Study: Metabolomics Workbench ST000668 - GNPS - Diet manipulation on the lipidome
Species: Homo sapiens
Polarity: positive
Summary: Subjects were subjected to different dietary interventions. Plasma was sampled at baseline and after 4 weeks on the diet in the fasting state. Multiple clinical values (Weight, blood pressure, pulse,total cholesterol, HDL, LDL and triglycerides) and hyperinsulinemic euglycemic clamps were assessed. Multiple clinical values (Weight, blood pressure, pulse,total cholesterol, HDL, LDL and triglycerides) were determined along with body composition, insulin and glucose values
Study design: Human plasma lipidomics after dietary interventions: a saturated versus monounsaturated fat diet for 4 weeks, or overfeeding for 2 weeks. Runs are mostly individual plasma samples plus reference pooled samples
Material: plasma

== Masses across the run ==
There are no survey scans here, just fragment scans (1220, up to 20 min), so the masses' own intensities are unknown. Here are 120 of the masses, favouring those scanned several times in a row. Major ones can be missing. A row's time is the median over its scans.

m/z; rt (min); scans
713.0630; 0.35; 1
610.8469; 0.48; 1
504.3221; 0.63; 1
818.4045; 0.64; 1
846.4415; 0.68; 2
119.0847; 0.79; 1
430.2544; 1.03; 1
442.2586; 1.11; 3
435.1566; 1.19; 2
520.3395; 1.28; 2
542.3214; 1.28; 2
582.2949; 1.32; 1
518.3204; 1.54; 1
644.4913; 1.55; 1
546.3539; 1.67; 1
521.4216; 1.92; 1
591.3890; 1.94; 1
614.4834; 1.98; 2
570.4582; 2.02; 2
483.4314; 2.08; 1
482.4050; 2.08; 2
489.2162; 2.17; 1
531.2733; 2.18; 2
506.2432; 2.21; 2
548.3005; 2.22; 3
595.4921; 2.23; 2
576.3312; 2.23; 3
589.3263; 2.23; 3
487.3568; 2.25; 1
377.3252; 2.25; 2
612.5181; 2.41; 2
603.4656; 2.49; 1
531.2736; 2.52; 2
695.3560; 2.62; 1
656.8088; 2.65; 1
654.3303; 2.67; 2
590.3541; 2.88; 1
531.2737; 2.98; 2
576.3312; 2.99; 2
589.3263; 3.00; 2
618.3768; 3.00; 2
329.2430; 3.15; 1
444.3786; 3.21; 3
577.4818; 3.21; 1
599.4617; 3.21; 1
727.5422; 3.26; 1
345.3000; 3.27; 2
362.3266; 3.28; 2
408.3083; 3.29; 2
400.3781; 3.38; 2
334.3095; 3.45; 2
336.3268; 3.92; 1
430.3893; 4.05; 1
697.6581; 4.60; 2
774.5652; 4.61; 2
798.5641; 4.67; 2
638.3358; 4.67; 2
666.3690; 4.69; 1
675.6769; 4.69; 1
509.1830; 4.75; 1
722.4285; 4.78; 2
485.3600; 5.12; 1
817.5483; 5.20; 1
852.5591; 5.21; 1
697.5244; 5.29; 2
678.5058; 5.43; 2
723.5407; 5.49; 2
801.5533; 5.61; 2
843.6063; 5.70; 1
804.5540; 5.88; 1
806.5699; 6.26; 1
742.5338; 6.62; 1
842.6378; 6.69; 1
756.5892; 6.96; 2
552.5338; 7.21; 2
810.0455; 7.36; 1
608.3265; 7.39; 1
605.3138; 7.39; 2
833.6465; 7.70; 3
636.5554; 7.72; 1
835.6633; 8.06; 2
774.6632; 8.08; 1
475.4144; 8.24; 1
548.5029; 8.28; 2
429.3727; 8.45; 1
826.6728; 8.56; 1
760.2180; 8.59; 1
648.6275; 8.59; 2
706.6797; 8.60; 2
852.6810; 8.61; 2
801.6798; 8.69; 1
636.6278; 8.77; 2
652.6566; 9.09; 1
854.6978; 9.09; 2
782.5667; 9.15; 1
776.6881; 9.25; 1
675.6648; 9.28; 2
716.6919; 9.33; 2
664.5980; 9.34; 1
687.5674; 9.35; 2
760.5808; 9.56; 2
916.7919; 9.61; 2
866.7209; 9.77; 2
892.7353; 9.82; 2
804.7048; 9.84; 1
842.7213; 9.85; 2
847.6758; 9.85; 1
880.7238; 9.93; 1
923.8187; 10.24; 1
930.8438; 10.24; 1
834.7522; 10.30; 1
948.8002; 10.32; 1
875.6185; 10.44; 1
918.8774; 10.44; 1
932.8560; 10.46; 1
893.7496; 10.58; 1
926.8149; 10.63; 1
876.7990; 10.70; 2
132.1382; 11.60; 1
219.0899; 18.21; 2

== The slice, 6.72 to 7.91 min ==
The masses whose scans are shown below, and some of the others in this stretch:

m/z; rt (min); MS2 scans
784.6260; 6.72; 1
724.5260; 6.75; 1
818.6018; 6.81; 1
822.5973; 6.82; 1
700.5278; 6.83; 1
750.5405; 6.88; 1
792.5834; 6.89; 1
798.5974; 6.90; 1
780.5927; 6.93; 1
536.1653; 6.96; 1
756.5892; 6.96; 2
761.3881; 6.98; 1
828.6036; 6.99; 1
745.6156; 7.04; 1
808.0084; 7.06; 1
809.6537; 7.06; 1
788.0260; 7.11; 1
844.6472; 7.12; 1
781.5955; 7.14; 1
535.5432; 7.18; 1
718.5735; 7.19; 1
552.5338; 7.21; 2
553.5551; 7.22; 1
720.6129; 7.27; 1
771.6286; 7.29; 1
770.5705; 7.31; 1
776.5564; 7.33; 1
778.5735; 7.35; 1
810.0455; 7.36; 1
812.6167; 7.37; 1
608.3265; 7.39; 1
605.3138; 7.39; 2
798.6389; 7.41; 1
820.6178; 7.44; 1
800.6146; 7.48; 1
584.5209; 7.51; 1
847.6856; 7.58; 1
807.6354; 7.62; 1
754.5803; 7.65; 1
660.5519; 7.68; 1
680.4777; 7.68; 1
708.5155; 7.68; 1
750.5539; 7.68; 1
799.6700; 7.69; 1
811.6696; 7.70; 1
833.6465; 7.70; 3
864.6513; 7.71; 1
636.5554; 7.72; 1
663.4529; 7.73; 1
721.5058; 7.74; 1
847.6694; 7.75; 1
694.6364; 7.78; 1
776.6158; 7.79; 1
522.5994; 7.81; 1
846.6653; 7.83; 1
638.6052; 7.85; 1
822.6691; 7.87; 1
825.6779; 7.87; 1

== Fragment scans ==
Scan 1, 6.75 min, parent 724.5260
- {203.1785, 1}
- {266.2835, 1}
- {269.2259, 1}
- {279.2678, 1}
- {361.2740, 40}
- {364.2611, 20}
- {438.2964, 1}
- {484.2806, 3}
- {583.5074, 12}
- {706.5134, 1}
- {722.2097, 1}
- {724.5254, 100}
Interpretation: Tentatively the lipid PE O-36:5 (C41H74NO7P, [M+H]+).
Assigned peaks:
  361.2740 C23H37O3+
  484.2806 C25H43NO6P+
  583.5074 C39H67O3+
  724.5254 precursor

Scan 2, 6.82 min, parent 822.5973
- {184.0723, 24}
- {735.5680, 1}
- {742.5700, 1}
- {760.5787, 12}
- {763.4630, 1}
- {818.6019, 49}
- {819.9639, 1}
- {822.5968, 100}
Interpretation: Best ion formula, uncertain: C47H85NO8P+.

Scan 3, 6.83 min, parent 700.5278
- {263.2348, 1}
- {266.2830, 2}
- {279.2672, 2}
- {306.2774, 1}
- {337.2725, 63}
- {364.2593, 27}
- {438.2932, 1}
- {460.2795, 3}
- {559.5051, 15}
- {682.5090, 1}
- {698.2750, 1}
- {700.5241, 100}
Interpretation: Tentatively the lipid PE O-34:3 (C39H74NO7P, [M+H]+).
Assigned peaks:
  337.2725 C21H37O3+
  364.2593 C18H39NO4P+
  460.2795 C23H43NO6P+
  559.5051 C37H67O3+
  700.5241 precursor

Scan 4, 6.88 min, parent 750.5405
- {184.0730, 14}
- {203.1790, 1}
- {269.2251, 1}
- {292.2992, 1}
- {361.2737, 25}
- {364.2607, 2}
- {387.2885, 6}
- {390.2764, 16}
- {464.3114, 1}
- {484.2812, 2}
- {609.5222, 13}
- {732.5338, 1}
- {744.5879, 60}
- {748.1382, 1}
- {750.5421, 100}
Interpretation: The ion is C43H77NO7P+.

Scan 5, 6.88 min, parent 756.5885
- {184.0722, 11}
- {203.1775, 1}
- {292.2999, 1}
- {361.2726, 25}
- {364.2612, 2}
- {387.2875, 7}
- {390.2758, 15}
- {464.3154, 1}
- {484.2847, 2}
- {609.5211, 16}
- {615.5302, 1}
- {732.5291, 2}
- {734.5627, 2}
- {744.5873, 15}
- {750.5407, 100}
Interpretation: Best ion formula, uncertain: C43H83NO7P+.

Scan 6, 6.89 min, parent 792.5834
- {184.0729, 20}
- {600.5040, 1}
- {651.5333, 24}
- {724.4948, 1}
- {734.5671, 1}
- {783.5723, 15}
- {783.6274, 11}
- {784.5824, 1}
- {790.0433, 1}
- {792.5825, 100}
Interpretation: Probably PC O-38:6, C46H82NO7P, as [M+H]+. A better scan would help confirm this.
Assigned peaks:
  184.0729 C5H15NO4P+
  792.5825 precursor

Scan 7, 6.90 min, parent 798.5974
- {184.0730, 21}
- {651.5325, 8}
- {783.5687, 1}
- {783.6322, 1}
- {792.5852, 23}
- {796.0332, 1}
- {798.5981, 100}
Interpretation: Best ion formula, uncertain: C45H85NO8P+.
Assigned peaks:
  184.0730 C5H15NO4P+
  798.5981 precursor

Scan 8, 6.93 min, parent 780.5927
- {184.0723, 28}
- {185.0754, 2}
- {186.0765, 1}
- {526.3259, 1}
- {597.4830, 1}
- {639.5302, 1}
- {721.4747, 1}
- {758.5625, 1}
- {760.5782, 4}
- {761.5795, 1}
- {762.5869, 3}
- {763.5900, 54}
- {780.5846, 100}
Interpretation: Best ion formula, uncertain: C45H83NO7P+.
Assigned peaks:
  184.0723 C5H15NO4P+
  763.5900 C45H82NO6P+•
  780.5846 precursor

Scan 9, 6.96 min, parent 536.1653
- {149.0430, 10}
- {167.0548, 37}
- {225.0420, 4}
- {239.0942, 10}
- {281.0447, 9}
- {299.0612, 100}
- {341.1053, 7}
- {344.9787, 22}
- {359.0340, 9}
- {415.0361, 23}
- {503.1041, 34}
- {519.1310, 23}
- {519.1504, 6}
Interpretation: Reads as siloxane background ion.

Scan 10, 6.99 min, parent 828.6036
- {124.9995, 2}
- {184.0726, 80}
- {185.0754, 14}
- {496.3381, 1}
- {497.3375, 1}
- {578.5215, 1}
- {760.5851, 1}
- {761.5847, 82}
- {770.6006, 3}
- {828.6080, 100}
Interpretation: Best ion formula, uncertain: C46H87NO9P+. A better scan would help confirm this.

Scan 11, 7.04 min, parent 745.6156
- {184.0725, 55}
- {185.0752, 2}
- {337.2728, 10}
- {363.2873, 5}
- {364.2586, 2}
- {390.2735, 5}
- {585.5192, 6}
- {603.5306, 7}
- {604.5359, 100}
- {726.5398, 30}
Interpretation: The ion is C42H86N2O6P+.

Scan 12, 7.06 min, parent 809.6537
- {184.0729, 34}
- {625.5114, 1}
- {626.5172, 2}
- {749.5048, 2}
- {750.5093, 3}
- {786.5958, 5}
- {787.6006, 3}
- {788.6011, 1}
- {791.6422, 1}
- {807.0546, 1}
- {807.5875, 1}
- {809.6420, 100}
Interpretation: Tentatively the lipid SM 42:4;O2 (C47H89N2O6P, [M+H]+). A better scan would help confirm this.
Assigned peaks:
  184.0729 C5H15NO4P+

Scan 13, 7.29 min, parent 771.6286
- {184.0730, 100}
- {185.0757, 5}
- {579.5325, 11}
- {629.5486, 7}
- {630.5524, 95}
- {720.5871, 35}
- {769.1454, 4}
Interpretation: Tentatively the lipid SM 39:2;O2 (C44H87N2O6P, [M+H]+).
Assigned peaks:
  184.0730 C5H15NO4P+
  720.5871 C43H81N2O4P+•

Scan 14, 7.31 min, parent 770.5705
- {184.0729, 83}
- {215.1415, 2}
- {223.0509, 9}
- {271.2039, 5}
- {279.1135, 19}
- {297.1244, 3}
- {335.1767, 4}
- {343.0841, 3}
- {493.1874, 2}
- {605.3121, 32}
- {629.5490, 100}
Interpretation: Best ion formula, uncertain: C43H81NO8P+.
Assigned peaks:
  184.0729 C5H15NO4P+
  223.0509 C11H12O3P+
  271.2039 C19H27O+
  279.1135 C15H20O3P+
  629.5490 C41H73O4+

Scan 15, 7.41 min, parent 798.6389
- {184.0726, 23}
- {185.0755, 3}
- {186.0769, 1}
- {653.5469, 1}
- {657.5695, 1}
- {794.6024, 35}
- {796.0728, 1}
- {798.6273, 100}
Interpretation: [M+H]+ of PC O-38:3, C46H88NO7P (rule-based lipid annotation).
Assigned peaks:
  184.0726 C5H15NO4P+
  798.6273 precursor

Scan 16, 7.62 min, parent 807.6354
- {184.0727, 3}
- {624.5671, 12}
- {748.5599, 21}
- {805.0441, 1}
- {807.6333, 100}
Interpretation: Lipid SM 40:2;O2 (C45H89N2O6P, [M+Na]+); chains and positions are not fixed.
Assigned peaks:
  748.5599 C42H80NNaO6P+
  807.6333 precursor

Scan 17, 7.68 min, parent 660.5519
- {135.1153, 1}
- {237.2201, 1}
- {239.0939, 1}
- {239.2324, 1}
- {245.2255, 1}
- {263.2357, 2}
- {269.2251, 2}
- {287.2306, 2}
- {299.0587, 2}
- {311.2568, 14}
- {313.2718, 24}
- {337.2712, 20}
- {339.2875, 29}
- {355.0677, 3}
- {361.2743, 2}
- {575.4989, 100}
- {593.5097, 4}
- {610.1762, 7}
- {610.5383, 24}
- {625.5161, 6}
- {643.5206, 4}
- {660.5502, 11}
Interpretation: Best ion formula, uncertain: C41H74NO5+. Class: Glycerolipids.
Assigned peaks:
  311.2568 C19H35O3+
  313.2718 C19H37O3+
  337.2712 C21H37O3+
  339.2875 C21H39O3+
  575.4989 C37H67O4+
  610.5383 C37H72NO5+
  625.5161 C41H69O4+
  660.5502 precursor

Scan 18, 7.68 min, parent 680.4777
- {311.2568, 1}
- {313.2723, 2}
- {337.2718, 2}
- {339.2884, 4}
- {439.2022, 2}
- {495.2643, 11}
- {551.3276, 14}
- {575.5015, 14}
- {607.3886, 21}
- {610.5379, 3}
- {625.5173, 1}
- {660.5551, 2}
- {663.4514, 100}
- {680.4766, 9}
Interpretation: Likely Tris(2,4-di-tert-butylphenyl)phosphate, CC(C)(C)c1ccc(OP(=O)(Oc2ccc(C(C)(C)C)cc2C(C)(C)C)Oc2ccc(C(C)(C)C)cc2C(C)(C)C)c(C(C)(C)C)c1 (C42H63O4P, [M+NH4]+).
Assigned peaks:
  495.2643 C30H40O4P+
  551.3276 C34H48O4P+
  607.3886 C38H56O4P+
  663.4514 C42H64O4P+
  680.4766 precursor
Possible structures for C42H63O4P [M+NH4]+ (probability):
  0.72 Tris(2,4-di-tert-butylphenyl)phosphate, CC(C)(C)c1ccc(OP(=O)(Oc2ccc(C(C)(C)C)cc2C(C)(C)C)Oc2ccc(C(C)(C)C)cc2C(C)(C)C)c(C(C)(C)C)c1
  0.04 tris(3,5-ditert-butylphenyl) phosphate, CC(C)(C)c1cc(OP(=O)(Oc2cc(C(C)(C)C)cc(C(C)(C)C)c2)Oc2cc(C(C)(C)C)cc(C(C)(C)C)c2)cc(C(C)(C)C)c1
  0.24 something else

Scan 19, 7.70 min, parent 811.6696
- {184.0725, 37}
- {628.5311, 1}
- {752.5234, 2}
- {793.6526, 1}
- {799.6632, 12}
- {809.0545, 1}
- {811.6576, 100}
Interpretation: sphingomyelin; SM 42:3;O2; C47H91N2O6P; [M+H]+. Only the total of carbons and double bonds is known.
Assigned peaks:
  184.0725 C5H15NO4P+

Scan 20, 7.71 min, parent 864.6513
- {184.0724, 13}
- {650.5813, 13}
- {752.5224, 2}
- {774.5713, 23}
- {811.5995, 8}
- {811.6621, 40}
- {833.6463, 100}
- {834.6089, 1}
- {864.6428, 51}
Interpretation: Best ion formula, uncertain: C50H91NO8P+. A better scan would help confirm this.

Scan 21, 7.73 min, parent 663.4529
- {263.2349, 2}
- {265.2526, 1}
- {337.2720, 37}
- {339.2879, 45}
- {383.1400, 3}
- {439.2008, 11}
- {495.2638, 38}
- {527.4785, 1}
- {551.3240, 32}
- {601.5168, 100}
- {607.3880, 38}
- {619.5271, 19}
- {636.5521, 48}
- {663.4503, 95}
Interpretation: Appears at about the same time as scan 18, and the two masses fit one molecule, C42H63O4P, as [M+NH4]+ there and [M+H]+ here. So this ion is probably C42H64O4P+.

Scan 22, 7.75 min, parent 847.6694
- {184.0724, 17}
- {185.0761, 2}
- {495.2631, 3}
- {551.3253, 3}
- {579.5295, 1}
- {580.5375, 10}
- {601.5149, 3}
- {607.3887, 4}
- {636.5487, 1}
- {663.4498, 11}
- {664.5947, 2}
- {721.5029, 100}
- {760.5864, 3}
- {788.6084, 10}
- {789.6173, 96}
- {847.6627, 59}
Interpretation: Best ion formula, uncertain: C48H93N2NaO6P+. Another ion of the same compound would help confirm this.
Assigned peaks:
  663.4498 C35H65N2NaO6P+
  789.6173 C46H87NaO6P+
  847.6627 precursor

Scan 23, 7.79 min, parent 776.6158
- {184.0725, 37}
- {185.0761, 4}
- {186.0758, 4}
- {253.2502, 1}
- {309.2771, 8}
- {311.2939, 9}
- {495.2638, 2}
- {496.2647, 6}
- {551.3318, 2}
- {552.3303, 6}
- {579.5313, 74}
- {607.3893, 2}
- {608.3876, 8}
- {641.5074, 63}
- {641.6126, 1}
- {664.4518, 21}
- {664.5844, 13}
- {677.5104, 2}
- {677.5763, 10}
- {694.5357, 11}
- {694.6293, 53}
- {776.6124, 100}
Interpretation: Ion C43H87NO8P+, likely [M+H]+ of C43H86NO8P; structure open.
Assigned peaks:
  184.0725 C5H15NO4P+
  309.2771 C20H37O2+
  311.2939 C20H39O2+
  579.5313 C37H71O4+
  641.5074 C34H74O8P+
  664.5844 C41H78NO5+
  694.5357 C37H77NO8P+
  776.6124 precursor

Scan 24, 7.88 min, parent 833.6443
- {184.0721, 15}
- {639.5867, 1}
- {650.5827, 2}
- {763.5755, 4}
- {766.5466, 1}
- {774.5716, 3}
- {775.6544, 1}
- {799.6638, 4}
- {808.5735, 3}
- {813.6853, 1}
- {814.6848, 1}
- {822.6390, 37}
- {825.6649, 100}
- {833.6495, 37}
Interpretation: Appears at about the same time as scan 19, and the two masses fit one molecule, C47H91N2O6P, as [M+H]+ there and [M+Na]+ here. So this ion is probably C47H91N2NaO6P+.

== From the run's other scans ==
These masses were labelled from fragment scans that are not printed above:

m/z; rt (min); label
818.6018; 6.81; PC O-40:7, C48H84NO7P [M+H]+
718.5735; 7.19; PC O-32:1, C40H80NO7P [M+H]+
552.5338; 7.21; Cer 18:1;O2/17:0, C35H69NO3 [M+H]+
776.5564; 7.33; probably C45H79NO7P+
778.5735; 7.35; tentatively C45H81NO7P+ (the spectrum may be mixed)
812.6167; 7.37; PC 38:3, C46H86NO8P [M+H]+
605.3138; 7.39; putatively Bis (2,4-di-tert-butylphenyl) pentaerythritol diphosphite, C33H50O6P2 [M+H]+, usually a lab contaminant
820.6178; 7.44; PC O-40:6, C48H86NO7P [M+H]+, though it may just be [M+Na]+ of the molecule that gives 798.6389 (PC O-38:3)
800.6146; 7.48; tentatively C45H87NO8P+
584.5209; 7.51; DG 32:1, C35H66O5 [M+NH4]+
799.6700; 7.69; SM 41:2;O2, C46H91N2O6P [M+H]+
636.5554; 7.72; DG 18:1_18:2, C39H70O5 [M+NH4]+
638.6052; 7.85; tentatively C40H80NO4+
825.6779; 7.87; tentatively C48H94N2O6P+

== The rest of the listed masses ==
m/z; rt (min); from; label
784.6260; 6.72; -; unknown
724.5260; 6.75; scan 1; tentatively PE O-36:5, C41H74NO7P [M+H]+
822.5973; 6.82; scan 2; tentatively C47H85NO8P+
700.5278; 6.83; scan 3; tentatively PE O-34:3, C39H74NO7P [M+H]+
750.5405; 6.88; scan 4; probably C43H77NO7P+
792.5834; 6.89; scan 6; likely PC O-38:6, C46H82NO7P [M+H]+
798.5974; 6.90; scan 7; tentatively C45H85NO8P+
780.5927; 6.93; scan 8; tentatively C45H83NO7P+
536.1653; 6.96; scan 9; probably a siloxane background ion
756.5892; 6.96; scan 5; tentatively C43H83NO7P+
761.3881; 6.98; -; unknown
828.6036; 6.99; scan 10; tentatively C46H87NO9P+
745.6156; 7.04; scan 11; probably C42H86N2O6P+
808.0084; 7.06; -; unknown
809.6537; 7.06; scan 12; tentatively SM 42:4;O2, C47H89N2O6P [M+H]+
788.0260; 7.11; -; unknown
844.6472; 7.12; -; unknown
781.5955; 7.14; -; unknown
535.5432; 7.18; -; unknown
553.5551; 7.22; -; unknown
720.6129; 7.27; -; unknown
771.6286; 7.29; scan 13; tentatively SM 39:2;O2, C44H87N2O6P [M+H]+
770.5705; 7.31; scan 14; tentatively C43H81NO8P+
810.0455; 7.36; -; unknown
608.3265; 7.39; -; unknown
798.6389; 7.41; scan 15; PC O-38:3, C46H88NO7P [M+H]+
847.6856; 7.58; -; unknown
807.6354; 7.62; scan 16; SM 40:2;O2, C45H89N2O6P [M+Na]+
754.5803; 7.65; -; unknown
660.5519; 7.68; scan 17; tentatively C41H74NO5+
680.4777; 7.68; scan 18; likely Tris(2,4-di-tert-butylphenyl)phosphate, C42H63O4P [M+NH4]+, usually a lab contaminant
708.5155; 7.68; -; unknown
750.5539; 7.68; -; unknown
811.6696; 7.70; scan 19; SM 42:3;O2, C47H91N2O6P [M+H]+
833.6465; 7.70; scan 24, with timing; probably [M+Na]+ of the molecule that gives 811.6696 (SM 42:3;O2)
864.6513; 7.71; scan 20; tentatively C50H91NO8P+
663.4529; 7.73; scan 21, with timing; probably [M+H]+ of the molecule that gives 680.4777 (likely Tris(2,4-di-tert-butylphenyl)phosphate), usually a lab contaminant
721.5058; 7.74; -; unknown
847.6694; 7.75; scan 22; tentatively C48H93N2NaO6P+
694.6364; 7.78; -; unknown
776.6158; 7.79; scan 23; probably C43H86NO8P [M+H]+
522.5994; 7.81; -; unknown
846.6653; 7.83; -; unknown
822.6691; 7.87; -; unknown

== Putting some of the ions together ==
- At 7.68 min, 2 masses probably come from one molecule, likely Tris(2,4-di-tert-butylphenyl)phosphate (C42H63O4P), usually a lab contaminant: 680.4777 [M+NH4]+ and 663.4529 [M+H]+.
- At 7.70 min, 2 masses probably come from one molecule, SM 42:3;O2 (C47H91N2O6P): 811.6696 [M+H]+ and 833.6465 [M+Na]+.